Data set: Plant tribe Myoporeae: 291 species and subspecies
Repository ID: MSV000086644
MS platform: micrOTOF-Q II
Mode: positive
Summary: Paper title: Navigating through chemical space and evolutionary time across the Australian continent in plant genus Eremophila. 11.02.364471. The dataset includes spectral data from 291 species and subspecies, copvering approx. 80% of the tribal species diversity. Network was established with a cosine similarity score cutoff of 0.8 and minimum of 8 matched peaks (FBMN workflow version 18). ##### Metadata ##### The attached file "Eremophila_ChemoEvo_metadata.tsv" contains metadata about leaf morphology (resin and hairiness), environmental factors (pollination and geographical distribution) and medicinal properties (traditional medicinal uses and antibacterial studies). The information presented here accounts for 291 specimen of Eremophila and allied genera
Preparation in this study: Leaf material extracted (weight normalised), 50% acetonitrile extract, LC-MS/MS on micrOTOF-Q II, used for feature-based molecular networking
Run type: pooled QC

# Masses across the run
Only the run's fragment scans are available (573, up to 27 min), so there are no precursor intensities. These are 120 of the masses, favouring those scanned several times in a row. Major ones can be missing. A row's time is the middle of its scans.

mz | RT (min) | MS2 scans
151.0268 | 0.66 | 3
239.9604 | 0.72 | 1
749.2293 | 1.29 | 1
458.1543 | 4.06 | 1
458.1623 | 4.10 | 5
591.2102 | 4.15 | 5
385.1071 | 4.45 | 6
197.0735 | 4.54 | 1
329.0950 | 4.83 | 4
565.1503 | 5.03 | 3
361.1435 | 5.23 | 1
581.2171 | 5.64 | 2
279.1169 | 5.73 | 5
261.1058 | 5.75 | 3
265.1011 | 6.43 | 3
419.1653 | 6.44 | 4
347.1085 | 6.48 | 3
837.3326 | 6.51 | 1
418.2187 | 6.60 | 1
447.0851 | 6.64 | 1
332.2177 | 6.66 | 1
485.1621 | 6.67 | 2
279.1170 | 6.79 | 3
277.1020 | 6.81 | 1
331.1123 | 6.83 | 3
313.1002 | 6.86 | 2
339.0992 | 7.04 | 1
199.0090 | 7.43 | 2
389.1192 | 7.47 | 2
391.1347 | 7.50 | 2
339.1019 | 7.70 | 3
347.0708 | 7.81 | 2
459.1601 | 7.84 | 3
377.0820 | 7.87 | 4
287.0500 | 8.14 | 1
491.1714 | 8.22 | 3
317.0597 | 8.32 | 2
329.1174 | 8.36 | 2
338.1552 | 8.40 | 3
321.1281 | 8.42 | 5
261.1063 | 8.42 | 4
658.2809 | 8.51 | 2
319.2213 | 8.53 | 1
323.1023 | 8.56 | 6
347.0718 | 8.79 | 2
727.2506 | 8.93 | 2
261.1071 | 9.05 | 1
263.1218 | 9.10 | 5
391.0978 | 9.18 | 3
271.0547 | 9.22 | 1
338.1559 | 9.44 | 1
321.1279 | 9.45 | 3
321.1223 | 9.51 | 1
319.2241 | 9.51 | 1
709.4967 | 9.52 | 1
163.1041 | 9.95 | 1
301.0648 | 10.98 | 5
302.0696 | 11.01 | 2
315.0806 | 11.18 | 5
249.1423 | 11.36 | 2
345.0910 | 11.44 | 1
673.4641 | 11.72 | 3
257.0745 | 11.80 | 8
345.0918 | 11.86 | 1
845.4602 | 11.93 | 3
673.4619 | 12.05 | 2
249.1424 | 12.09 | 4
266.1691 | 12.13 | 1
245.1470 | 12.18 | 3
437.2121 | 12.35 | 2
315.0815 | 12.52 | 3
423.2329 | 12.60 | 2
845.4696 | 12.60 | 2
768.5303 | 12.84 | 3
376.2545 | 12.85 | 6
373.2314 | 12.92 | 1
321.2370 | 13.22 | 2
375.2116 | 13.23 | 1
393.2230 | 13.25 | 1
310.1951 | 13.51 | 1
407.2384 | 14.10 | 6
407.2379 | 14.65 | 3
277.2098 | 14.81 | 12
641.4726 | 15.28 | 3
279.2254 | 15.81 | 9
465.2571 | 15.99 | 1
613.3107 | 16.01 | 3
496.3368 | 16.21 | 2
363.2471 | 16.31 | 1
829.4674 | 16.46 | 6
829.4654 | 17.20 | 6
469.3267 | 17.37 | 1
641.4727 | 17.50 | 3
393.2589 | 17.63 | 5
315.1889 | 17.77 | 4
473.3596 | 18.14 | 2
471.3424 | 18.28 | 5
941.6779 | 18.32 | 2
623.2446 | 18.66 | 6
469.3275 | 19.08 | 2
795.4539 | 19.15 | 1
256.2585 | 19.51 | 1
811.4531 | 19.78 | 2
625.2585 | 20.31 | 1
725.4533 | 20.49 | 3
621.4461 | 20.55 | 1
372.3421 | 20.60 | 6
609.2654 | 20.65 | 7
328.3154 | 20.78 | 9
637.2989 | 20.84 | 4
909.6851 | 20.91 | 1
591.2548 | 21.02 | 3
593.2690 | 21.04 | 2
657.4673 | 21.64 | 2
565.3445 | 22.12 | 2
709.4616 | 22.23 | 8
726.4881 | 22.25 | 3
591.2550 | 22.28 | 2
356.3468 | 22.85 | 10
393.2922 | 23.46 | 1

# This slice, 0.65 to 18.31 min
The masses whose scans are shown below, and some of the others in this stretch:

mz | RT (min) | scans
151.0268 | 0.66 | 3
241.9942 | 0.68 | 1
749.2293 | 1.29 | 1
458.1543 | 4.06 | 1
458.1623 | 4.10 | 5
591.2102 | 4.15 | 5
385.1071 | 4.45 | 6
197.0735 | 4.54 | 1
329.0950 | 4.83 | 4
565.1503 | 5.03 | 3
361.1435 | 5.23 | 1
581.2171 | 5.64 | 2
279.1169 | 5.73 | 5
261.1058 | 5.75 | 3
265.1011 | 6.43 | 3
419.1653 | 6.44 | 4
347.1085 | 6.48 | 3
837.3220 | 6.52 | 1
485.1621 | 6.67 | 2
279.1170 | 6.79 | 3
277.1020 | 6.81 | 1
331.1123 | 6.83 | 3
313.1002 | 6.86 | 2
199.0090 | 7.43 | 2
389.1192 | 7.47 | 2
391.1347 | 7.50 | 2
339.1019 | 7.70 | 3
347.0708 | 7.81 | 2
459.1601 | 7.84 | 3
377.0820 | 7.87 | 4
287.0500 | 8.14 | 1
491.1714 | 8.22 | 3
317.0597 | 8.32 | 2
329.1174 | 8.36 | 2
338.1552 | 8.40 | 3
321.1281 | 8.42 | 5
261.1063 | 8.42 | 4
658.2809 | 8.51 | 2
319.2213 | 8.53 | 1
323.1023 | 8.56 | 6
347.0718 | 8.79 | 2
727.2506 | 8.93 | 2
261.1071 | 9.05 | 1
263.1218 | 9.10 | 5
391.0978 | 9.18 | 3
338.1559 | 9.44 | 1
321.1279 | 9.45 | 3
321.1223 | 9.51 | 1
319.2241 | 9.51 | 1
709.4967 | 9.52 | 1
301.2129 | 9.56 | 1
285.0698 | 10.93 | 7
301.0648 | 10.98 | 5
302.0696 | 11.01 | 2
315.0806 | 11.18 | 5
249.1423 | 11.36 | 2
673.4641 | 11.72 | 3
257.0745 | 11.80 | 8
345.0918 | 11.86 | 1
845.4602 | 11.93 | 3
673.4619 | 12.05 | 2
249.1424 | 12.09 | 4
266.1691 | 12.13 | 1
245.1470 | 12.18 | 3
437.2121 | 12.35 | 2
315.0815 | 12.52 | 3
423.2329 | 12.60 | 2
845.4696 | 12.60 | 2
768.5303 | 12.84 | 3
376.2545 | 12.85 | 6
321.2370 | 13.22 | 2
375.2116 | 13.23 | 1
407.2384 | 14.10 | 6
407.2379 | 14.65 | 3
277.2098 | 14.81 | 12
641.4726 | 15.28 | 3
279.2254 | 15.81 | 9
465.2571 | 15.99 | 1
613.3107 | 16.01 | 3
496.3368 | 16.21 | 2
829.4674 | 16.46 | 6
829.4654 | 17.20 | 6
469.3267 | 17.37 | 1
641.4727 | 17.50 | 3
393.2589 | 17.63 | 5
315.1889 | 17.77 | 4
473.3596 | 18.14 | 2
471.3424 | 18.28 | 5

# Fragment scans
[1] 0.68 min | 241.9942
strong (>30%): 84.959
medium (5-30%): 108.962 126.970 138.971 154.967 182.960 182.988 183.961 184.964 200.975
Likely inorganic or metal-containing ion. Confidence 0.80.

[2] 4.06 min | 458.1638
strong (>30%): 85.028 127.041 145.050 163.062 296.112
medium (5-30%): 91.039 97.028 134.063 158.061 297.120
Likely amygdalin, N#CC(OC1OC(COC2OC(CO)C(O)C(O)C2O)C(O)C(O)C1O)c1ccccc1 or a close isomer (C20H27NO11, [M+H]+). This scan alone may not settle the call. Confidence 0.87.
Possible structures for C20H27NO11 [M+H]+ (probability): amygdalin, N#CC(OC1OC(COC2OC(CO)C(O)C(O)C2O)C(O)C(O)C1O)c1ccccc1, p=0.17; none of these, p=0.83
Peak formulas, by exact mass: 297.120 C11H21O9+; 296.112 C14H18NO6+; 158.061 C10H8NO+; 145.050 C6H9O4+; 97.028 C5H5O2+; 91.039 C3H7O3+; 85.028 C4H5O2+

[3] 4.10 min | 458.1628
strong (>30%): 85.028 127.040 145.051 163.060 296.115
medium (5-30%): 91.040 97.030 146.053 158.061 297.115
Likely amygdalin, N#CC(OC1OC(COC2OC(CO)C(O)C(O)C2O)C(O)C(O)C1O)c1ccccc1 or a close isomer (C20H27NO11, [M+H]+). This scan alone may not settle the call. Confidence 0.82.
Possible structures for C20H27NO11 [M+H]+ (probability): amygdalin, N#CC(OC1OC(COC2OC(CO)C(O)C(O)C2O)C(O)C(O)C1O)c1ccccc1, p=0.17; none of these, p=0.83
Peak formulas, by exact mass: 296.115 C14H18NO6+; 163.060 C6H11O5+; 158.061 C10H8NO+; 145.051 C6H9O4+; 127.040 C6H7O3+; 97.030 C5H5O2+; 91.040 C3H7O3+; 85.028 C4H5O2+

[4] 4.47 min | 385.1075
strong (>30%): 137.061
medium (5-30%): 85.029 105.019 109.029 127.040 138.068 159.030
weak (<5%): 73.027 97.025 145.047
Ion C17H21O10+, likely [M+H]+ of C17H20O10; structure open. Confidence 0.74.
Peak formulas, by exact mass: 159.030 C6H7O5+; 137.061 C8H9O2+; 127.040 C6H7O3+; 109.029 C6H5O2+; 105.019 C3H5O4+; 85.029 C4H5O2+; 73.027 C3H5O2+

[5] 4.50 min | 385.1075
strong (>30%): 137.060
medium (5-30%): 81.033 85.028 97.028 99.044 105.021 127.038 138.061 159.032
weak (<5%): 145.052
Ion C17H21O10+, likely [M+H]+ of C17H20O10; structure open. Confidence 0.74. Class: Organooxygen compounds.
Peak formulas, by exact mass: 137.060 C8H9O2+; 127.038 C6H7O3+; 99.044 C5H7O2+; 97.028 C5H5O2+; 85.028 C4H5O2+; 81.033 C5H5O+

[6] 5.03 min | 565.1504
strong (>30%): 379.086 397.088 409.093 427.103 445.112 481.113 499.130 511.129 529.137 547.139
Ion C26H29O14+, likely [M+H]+ of C26H28O14; structure open. This scan alone may not settle the call. Confidence 0.93.
Peak formulas, by exact mass: 547.139 C26H27O13+ (loss of H2O); 529.137 C26H25O12+ (loss of 2 H2O); 481.113 C25H21O10+; 445.112 C22H21O10+; 409.093 C15H21O13+; 397.088 C21H17O8+; 379.086 C14H19O12+

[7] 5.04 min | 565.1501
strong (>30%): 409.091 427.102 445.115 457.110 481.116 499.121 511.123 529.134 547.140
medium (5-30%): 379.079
Ion C26H29O14+, likely [M+H]+ of C26H28O14; structure open. This scan alone may not settle the call. Confidence 0.93.
Peak formulas, by exact mass: 547.140 C26H27O13+ (loss of H2O); 529.134 C26H25O12+ (loss of 2 H2O); 511.123 C26H23O11+ (loss of 3 H2O); 499.121 C25H23O11+; 481.116 C25H21O10+; 457.110 C23H21O10+; 445.115 C22H21O10+; 427.102 C22H19O9+

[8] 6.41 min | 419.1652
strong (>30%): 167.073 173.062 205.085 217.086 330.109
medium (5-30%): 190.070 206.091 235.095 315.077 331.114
Likely syringaresinol, COc1cc(C2OCC3C(c4cc(OC)c(O)c(OC)c4)OCC23)cc(OC)c1O (C22H26O8, [M+H]+). Confidence 0.73. Class: Furanoid lignans. This scan alone may not settle the call.
Possible structures for C22H26O8 [M+H]+ (probability): syringaresinol, COc1cc(C2OCC3C(c4cc(OC)c(O)c(OC)c4)OCC23)cc(OC)c1O, p=0.73; none of these, p=0.27
Peak formulas, by exact mass: 235.095 C13H15O4+; 217.086 C13H13O3+; 205.085 C12H13O3+

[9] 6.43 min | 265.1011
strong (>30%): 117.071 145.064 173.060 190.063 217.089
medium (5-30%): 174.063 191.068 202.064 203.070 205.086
Likely calcium adduct ion: CaC12H19NO3+. Confidence 0.54.

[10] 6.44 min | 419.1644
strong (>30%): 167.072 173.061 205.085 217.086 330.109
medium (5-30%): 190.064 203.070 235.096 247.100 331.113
Likely syringaresinol, COc1cc(C2OCC3C(c4cc(OC)c(O)c(OC)c4)OCC23)cc(OC)c1O (C22H26O8, [M+H]+). This scan alone may not settle the call. Confidence 0.75.
Possible structures for C22H26O8 [M+H]+ (probability): syringaresinol, COc1cc(C2OCC3C(c4cc(OC)c(O)c(OC)c4)OCC23)cc(OC)c1O, p=0.75; none of these, p=0.25
Peak formulas, by exact mass: 235.096 C13H15O4+; 217.086 C13H13O3+; 205.085 C12H13O3+; 203.070 C12H11O3+; 173.061 C11H9O2+; 167.072 C9H11O3+

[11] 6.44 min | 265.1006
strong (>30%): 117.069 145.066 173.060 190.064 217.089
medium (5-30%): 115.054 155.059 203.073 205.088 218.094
Likely calcium adduct ion: CaC12H19NO3+. Confidence 0.54.

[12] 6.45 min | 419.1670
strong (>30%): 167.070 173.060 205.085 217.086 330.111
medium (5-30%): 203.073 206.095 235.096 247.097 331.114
Likely syringaresinol, COc1cc(C2OCC3C(c4cc(OC)c(O)c(OC)c4)OCC23)cc(OC)c1O (C22H26O8, [M+H]+). Confidence 0.77.
Possible structures for C22H26O8 [M+H]+ (probability): syringaresinol, COc1cc(C2OCC3C(c4cc(OC)c(O)c(OC)c4)OCC23)cc(OC)c1O, p=0.77; none of these, p=0.23
Peak formulas, by exact mass: 247.097 C14H15O4+; 235.096 C13H15O4+; 217.086 C13H13O3+; 205.085 C12H13O3+; 173.060 C11H9O2+; 167.070 C9H11O3+

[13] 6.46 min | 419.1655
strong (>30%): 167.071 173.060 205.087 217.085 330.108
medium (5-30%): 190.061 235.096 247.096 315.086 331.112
Likely syringaresinol, COc1cc(C2OCC3C(c4cc(OC)c(O)c(OC)c4)OCC23)cc(OC)c1O (C22H26O8, [M+H]+). Confidence 0.75. Class: Furanoid lignans. This scan alone may not settle the call.
Possible structures for C22H26O8 [M+H]+ (probability): syringaresinol, COc1cc(C2OCC3C(c4cc(OC)c(O)c(OC)c4)OCC23)cc(OC)c1O, p=0.75; none of these, p=0.25
Peak formulas, by exact mass: 315.086 C17H15O6+; 247.096 C14H15O4+; 235.096 C13H15O4+; 217.085 C13H13O3+; 205.087 C12H13O3+; 173.060 C11H9O2+; 167.071 C9H11O3+

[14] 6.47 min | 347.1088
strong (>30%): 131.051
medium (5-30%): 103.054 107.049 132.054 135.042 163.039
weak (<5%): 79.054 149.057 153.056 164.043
Ion formula probably C18H19O7+. This scan alone may not settle the call. Confidence 0.80.
Peak formulas, by exact mass: 163.039 C9H7O3+; 135.042 C8H7O2+; 131.051 C9H7O+; 107.049 C7H7O+; 103.054 C8H7+

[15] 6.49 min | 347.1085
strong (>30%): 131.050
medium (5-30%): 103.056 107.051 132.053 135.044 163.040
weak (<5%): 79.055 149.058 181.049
Ion formula probably C18H19O7+. This scan alone may not settle the call. Confidence 0.80.
Peak formulas, by exact mass: 163.040 C9H7O3+; 135.044 C8H7O2+; 131.050 C9H7O+; 103.056 C8H7+; 79.055 C6H7+

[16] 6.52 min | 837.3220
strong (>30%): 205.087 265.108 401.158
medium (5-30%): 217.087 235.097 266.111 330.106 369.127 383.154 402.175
Appears at about the same time as scan 8, and together they fit one molecule, C22H26O8, as [M+H]+ there and [2M+H]+ here. The ion is then C44H53O16+.
Peak formulas, by exact mass: 401.158 C22H25O7+; 383.154 C15H27O11+; 369.127 C28H17O+; 265.108 C14H17O5+; 235.097 C13H15O4+; 217.087 C13H13O3+; 205.087 C12H13O3+

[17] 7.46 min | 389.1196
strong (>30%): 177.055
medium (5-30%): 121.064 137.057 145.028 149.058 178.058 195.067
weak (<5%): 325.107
Ion formula probably C20H21O8+. Confidence 0.74.
Peak formulas, by exact mass: 195.067 C10H11O4+; 177.055 C10H9O3+; 149.058 C9H9O2+; 145.028 C9H5O2+; 121.064 C8H9O+

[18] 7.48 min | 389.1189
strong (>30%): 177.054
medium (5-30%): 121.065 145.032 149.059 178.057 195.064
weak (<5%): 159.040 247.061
Ion formula probably C20H21O8+. Confidence 0.74.
Peak formulas, by exact mass: 195.064 C10H11O4+; 177.054 C10H9O3+; 149.059 C9H9O2+; 121.065 C8H9O+

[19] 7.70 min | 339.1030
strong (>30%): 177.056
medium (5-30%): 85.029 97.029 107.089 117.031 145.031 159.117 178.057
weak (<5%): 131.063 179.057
Ion formula probably C16H19O8+. This scan alone may not settle the call. Confidence 0.79.
Possible structures for C16H20O9 [M+H-H2O]+ (probability): HY-N2723, COc1cc(C=CC(=O)OCC2OC(O)C(O)C(O)C2O)ccc1O, p=0.14; Feruloyl Hexoside, COc1cc(C=CC(=O)OC2OC(CO)C(O)C(O)C2O)ccc1O, p=0.10; none of these, p=0.76
Peak formulas, by exact mass: 177.056 C10H9O3+; 159.117 C12H15+; 97.029 C5H5O2+; 85.029 C4H5O2+

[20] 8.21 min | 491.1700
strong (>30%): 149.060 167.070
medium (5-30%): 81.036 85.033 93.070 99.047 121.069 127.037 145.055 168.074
Composition C21H31O13+; not identified further. This scan alone may not settle the call. Confidence 0.93.
Peak formulas, by exact mass: 167.070 C9H11O3+; 149.060 C9H9O2+; 127.037 C6H7O3+; 93.070 C7H9+

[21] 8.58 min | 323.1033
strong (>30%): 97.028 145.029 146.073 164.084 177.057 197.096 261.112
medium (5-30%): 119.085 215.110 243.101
Ion formula probably C18H15N2O4+. The call may need more than this one scan.

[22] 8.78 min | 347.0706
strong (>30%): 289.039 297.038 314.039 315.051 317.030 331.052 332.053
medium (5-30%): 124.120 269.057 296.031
Likely metal adduct ion. Confidence 0.75.

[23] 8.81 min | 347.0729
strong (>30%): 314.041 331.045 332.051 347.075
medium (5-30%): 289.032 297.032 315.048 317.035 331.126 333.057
Ion C17H15O8+, likely [M+H]+ of C17H14O8; structure open. Confidence 0.96.
Peak formulas, by exact mass: 347.075 C17H15O8+ (precursor); 331.045 C16H11O8+ (loss of CH4); 315.048 C16H11O7+ (loss of CH4O); 289.032 C14H9O7+ (loss of C3H6O)

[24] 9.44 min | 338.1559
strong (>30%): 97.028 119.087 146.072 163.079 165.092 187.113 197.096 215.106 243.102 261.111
Likely calcium adduct ion: CaC18H27O2Na+. Confidence 0.52.

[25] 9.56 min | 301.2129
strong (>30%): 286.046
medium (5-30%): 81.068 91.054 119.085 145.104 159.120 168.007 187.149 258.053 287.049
Ion formula probably C20H29O2+. Some main peaks are unassigned, so the spectrum may be mixed.

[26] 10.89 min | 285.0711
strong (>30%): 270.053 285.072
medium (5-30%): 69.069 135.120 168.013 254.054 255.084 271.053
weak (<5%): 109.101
Ion formula probably C16H13O5+. Confidence 0.79.
Possible structures for C16H12O5 [M+H]+ (probability): Genkwanin, COc1cc(O)c2c(=O)cc(-c3ccc(O)cc3)oc2c1, p=0.05; wogonin, COc1c(O)cc(O)c2c(=O)cc(-c3ccccc3)oc12, p=0.03; Oroxylin A, COc1c(O)cc2oc(-c3ccccc3)cc(=O)c2c1O, p=0.03; none of these, p=0.89

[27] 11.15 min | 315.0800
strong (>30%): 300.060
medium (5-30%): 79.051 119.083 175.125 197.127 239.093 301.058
Ion formula probably C15H16NaO6+. This scan alone may not settle the call. Confidence 0.80.
Peak formulas, by exact mass: 239.093 C12H15O5+ (loss of C3HNaO)

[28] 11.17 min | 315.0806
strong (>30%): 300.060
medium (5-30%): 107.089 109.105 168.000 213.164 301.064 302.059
Likely metal adduct ion. Confidence 0.62.

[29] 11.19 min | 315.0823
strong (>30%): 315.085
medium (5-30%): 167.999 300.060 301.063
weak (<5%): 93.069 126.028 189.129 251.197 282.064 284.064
Ion formula probably C15H16NaO6+. Confidence 0.82.
Peak formulas, by exact mass: 315.085 C15H16NaO6+ (precursor); 93.069 C7H9+

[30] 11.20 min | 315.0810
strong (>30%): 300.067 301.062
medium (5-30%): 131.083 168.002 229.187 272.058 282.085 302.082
Ion formula probably C15H16NaO6+. This scan alone may not settle the call.

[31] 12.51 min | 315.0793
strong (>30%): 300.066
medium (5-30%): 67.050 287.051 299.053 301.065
Likely metal adduct ion. Confidence 0.62.

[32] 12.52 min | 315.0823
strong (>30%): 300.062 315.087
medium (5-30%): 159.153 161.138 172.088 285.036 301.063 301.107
Ion formula probably C17H15O6+. Confidence 0.80.
Possible structures (probability): Pectolinarigenin, COc1ccc(-c2cc(=O)c3c(O)c(OC)c(O)cc3o2)cc1 as [M+H]+, p=0.12; Velutin, COc1cc(O)c2c(=O)cc(-c3ccc(O)c(OC)c3)oc2c1 as [M+H]+, p=0.08; Rosinidin, COc1cc(-c2oc3cc(=[O+]C)cc(O)c-3cc2O)ccc1O as [M]+, p=0.08; Ermanin, COc1ccc(-c2oc3cc(O)cc(O)c3c(=O)c2OC)cc1 as [M+H]+, p=0.07; none of these, p=0.65

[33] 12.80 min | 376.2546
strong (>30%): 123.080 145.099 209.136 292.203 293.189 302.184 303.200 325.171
Ion formula probably C21H34N3O3+. This scan alone may not settle the call.

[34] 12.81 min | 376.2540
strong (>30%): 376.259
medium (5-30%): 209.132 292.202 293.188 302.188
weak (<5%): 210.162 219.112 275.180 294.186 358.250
Likely CC(C)(C)C(=O)Nc1cc(NC(=O)C(C)(C)C)cc(NC(=O)C(C)(C)C)c1 (C21H33N3O3, [M+H]+). Confidence 0.74.
Possible structures for C21H33N3O3 [M+H]+ (probability): CC(C)(C)C(=O)Nc1cc(NC(=O)C(C)(C)C)cc(NC(=O)C(C)(C)C)c1, p=0.74; none of these, p=0.26
Peak formulas, by exact mass: 376.259 C21H34N3O3+ (precursor); 358.250 C21H32N3O2+ (loss of H2O); 302.188 C17H24N3O2+ (loss of C4H10O); 294.186 C20H24NO+; 219.112 C12H15N2O2+

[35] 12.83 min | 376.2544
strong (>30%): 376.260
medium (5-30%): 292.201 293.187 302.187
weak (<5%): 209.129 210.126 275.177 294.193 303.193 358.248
Likely CC(C)(C)C(=O)Nc1cc(NC(=O)C(C)(C)C)cc(NC(=O)C(C)(C)C)c1 (C21H33N3O3, [M+H]+). Confidence 0.75.
Possible structures for C21H33N3O3 [M+H]+ (probability): CC(C)(C)C(=O)Nc1cc(NC(=O)C(C)(C)C)cc(NC(=O)C(C)(C)C)c1, p=0.75; none of these, p=0.25
Peak formulas, by exact mass: 376.260 C21H34N3O3+ (precursor); 358.248 C21H32N3O2+ (loss of H2O); 303.193 C19H27O3+ (loss of C2H7N3); 302.187 C17H24N3O2+ (loss of C4H10O); 292.201 C16H26N3O2+ (piece *Nc1cc(NC(=O)C(C)(C)C)cc(NC(=O)C(C)(C)C)c1); 275.177 C16H23N2O2+ (piece *c1cc(NC(=O)C(C)(C)C)cc(NC(=O)C(C)(C)C)c1); 209.129 C11H17N2O2+

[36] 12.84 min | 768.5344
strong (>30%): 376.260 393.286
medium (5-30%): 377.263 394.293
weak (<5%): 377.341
Elutes with scan 34, and together they fit one molecule, C21H33N3O3, as [M+H]+ there and [2M+NH4]+ here. [2M+NH4]+ of C21H33N3O3; best candidate, uncertain: CC(C)(C)C(=O)Nc1cc(NC(=O)C(C)(C)C)cc(NC(=O)C(C)(C)C)c1. This ion alone may not settle the call. Confidence 0.59.

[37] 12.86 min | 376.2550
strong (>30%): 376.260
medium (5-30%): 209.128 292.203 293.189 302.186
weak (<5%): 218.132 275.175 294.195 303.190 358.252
Ion formula probably C21H34N3O3+. Confidence 0.63.
Possible structures for C21H33N3O3 [M+H]+ (probability): CC(C)(C)C(=O)Nc1cc(NC(=O)C(C)(C)C)cc(NC(=O)C(C)(C)C)c1, p=0.43; CC(C)CC(=O)Nc1cc(NC(=O)C(C)(C)C)cc(NC(=O)C(C)(C)C)c1, p=0.04; none of these, p=0.53
Peak formulas, by exact mass: 376.260 C21H34N3O3+ (precursor); 358.252 C21H32N3O2+ (loss of H2O); 302.186 C17H24N3O2+ (loss of C4H10O); 275.175 C16H23N2O2+; 209.128 C11H17N2O2+

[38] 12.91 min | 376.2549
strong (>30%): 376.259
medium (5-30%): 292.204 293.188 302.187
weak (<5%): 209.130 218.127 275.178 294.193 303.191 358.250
Likely CC(C)(C)C(=O)Nc1cc(NC(=O)C(C)(C)C)cc(NC(=O)C(C)(C)C)c1 (C21H33N3O3, [M+H]+). Confidence 0.76.
Possible structures for C21H33N3O3 [M+H]+ (probability): CC(C)(C)C(=O)Nc1cc(NC(=O)C(C)(C)C)cc(NC(=O)C(C)(C)C)c1, p=0.76; none of these, p=0.24
Peak formulas, by exact mass: 376.259 C21H34N3O3+ (precursor); 358.250 C21H32N3O2+ (loss of H2O); 302.187 C17H24N3O2+ (loss of C4H10O); 275.178 C16H23N2O2+ (piece *c1cc(NC(=O)C(C)(C)C)cc(NC(=O)C(C)(C)C)c1); 218.127 C12H16N3O+; 209.130 C11H17N2O2+

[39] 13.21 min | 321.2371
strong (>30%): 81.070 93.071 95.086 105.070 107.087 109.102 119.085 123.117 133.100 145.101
Ion formula probably C18H34NaO3+. The call may need more than this one scan. Confidence 0.56.
Peak formulas, by exact mass: 145.101 C11H13+; 123.117 C9H15+; 119.085 C9H11+; 109.102 C8H13+; 107.087 C8H11+; 105.070 C8H9+; 95.086 C7H11+; 93.071 C7H9+; 81.070 C6H9+

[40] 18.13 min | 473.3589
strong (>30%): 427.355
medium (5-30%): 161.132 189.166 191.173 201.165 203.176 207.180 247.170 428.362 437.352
Composition C30H49O4+; not identified further. Confidence 0.97.
Possible structures for C30H48O4 [M+H]+ (probability): Maslinic acid, CC1(C)CCC2(C(=O)O)CCC3(C)C(=CCC4C5(C)CC(O)C(O)C(C)(C)C5CCC43C)C2C1, p=0.10; Hederagenin, CC1(C)CCC2(C(=O)O)CCC3(C)C(=CCC4C5(C)CCC(O)C(C)(CO)C5CCC43C)C2C1, p=0.06; Corosolic acid, CC1CCC2(C(=O)O)CCC3(C)C(=CCC4C5(C)CC(O)C(O)C(C)(C)C5CCC43C)C2C1C, p=0.03; none of these, p=0.81
Peak formulas, by exact mass: 427.355 C29H47O2+ (loss of CH2O2); 247.170 C16H23O2+; 201.165 C15H21+; 189.166 C14H21+; 161.132 C12H17+

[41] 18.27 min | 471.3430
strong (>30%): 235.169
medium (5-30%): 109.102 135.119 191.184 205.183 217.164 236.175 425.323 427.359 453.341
Composition C30H47O4+; not identified further. Confidence 0.93.
Possible structures for C30H46O4 [M+H]+ (probability): enoxolone, CC1(C(=O)O)CCC2(C)CCC3(C)C(=CC(=O)C4C5(C)CCC(O)C(C)(C)C5CCC43C)C2C1, p=0.26; none of these, p=0.74
Peak formulas, by exact mass: 427.359 C29H47O2+ (loss of CO2); 235.169 C15H23O2+; 109.102 C8H13+

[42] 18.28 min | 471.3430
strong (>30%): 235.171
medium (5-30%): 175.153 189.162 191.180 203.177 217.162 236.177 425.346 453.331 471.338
Composition C30H47O4+; not identified further. Confidence 0.98.
Peak formulas, by exact mass: 453.331 C30H45O3+ (loss of H2O); 425.346 C29H45O2+ (loss of CH2O2); 235.171 C15H23O2+; 203.177 C15H23+; 191.180 C14H23+; 189.162 C14H21+

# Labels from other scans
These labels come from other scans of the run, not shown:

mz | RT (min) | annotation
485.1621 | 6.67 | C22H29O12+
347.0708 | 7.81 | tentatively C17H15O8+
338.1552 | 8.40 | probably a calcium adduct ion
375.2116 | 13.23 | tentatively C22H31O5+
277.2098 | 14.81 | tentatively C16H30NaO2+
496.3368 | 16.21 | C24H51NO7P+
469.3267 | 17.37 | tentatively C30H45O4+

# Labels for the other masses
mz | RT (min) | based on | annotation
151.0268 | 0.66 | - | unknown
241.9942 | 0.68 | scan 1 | probably an inorganic or metal-containing ion
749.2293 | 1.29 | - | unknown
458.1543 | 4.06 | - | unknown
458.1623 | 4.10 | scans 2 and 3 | likely amygdalin or an isomer, C20H27NO11 [M+H]+
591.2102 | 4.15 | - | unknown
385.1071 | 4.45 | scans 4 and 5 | probably C17H20O10 [M+H]+
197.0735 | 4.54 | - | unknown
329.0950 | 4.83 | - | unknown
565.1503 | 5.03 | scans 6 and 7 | probably C26H28O14 [M+H]+
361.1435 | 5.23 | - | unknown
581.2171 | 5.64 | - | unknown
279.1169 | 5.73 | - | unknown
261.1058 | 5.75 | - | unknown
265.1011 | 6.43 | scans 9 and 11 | probably a calcium adduct ion
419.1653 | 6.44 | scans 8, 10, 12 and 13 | likely syringaresinol, C22H26O8 [M+H]+
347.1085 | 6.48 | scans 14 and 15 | tentatively C18H19O7+
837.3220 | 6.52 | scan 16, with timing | probably [2M+H]+ of the molecule that gives 419.1653 (likely syringaresinol)
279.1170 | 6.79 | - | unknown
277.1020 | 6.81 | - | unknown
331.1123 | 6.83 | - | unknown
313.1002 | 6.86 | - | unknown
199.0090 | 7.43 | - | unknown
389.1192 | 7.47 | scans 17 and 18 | tentatively C20H21O8+
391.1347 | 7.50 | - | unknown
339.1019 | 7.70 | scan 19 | tentatively C16H19O8+
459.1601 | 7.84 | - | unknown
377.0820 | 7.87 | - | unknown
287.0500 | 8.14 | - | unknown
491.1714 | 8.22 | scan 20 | probably C21H31O13+
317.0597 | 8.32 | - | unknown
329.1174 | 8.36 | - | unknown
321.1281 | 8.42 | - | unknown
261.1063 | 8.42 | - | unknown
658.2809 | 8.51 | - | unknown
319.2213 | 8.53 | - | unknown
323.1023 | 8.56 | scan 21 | tentatively C18H15N2O4+
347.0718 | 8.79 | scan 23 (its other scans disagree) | probably C17H14O8 [M+H]+
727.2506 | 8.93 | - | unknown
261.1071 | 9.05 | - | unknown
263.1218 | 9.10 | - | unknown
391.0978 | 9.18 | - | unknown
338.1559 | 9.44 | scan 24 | probably a calcium adduct ion
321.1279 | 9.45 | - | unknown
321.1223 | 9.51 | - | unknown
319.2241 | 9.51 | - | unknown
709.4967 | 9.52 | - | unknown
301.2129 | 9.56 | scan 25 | tentatively C20H29O2+ (the spectrum may be mixed)
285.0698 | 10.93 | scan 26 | tentatively C16H13O5+
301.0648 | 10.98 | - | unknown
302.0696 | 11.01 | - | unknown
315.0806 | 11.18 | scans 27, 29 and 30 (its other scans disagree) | tentatively C15H16NaO6+
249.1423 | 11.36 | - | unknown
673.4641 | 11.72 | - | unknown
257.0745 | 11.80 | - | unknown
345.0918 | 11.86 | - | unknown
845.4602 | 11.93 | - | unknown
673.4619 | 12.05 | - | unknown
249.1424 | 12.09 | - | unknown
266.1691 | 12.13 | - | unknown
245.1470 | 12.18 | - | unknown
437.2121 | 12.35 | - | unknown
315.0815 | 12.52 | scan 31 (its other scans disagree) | probably a metal adduct ion
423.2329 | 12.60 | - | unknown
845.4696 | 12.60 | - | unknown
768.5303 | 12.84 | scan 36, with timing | probably [2M+NH4]+ of the molecule that gives 376.2545 (C21H33N3O3), usually a lab contaminant
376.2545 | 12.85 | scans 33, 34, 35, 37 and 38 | likely CC(C)(C)C(=O)Nc1cc(NC(=O)C(C)(C)C)cc(NC(=O)C(C)(C)C)c1, C21H33N3O3 [M+H]+, usually a lab contaminant
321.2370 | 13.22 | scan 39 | tentatively C18H34NaO3+
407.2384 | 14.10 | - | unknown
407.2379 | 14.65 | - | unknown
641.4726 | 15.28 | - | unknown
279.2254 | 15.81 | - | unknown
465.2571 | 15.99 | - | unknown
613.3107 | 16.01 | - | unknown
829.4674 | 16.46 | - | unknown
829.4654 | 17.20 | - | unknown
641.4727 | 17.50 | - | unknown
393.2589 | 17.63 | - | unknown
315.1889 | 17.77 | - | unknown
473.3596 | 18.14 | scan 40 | C30H49O4+
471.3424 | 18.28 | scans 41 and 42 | C30H47O4+

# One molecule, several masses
- At 6.44 min, 2 masses probably come from one molecule, likely syringaresinol (C22H26O8): 419.1653 [M+H]+ and 837.3220 [2M+H]+.
- At 12.85 min, 2 masses probably come from one molecule, likely CC(C)(C)C(=O)Nc1cc(NC(=O)C(C)(C)C)cc(NC(=O)C(C)(C)C)c1 (C21H33N3O3), usually a lab contaminant: 376.2545 [M+H]+ and 768.5303 [2M+NH4]+.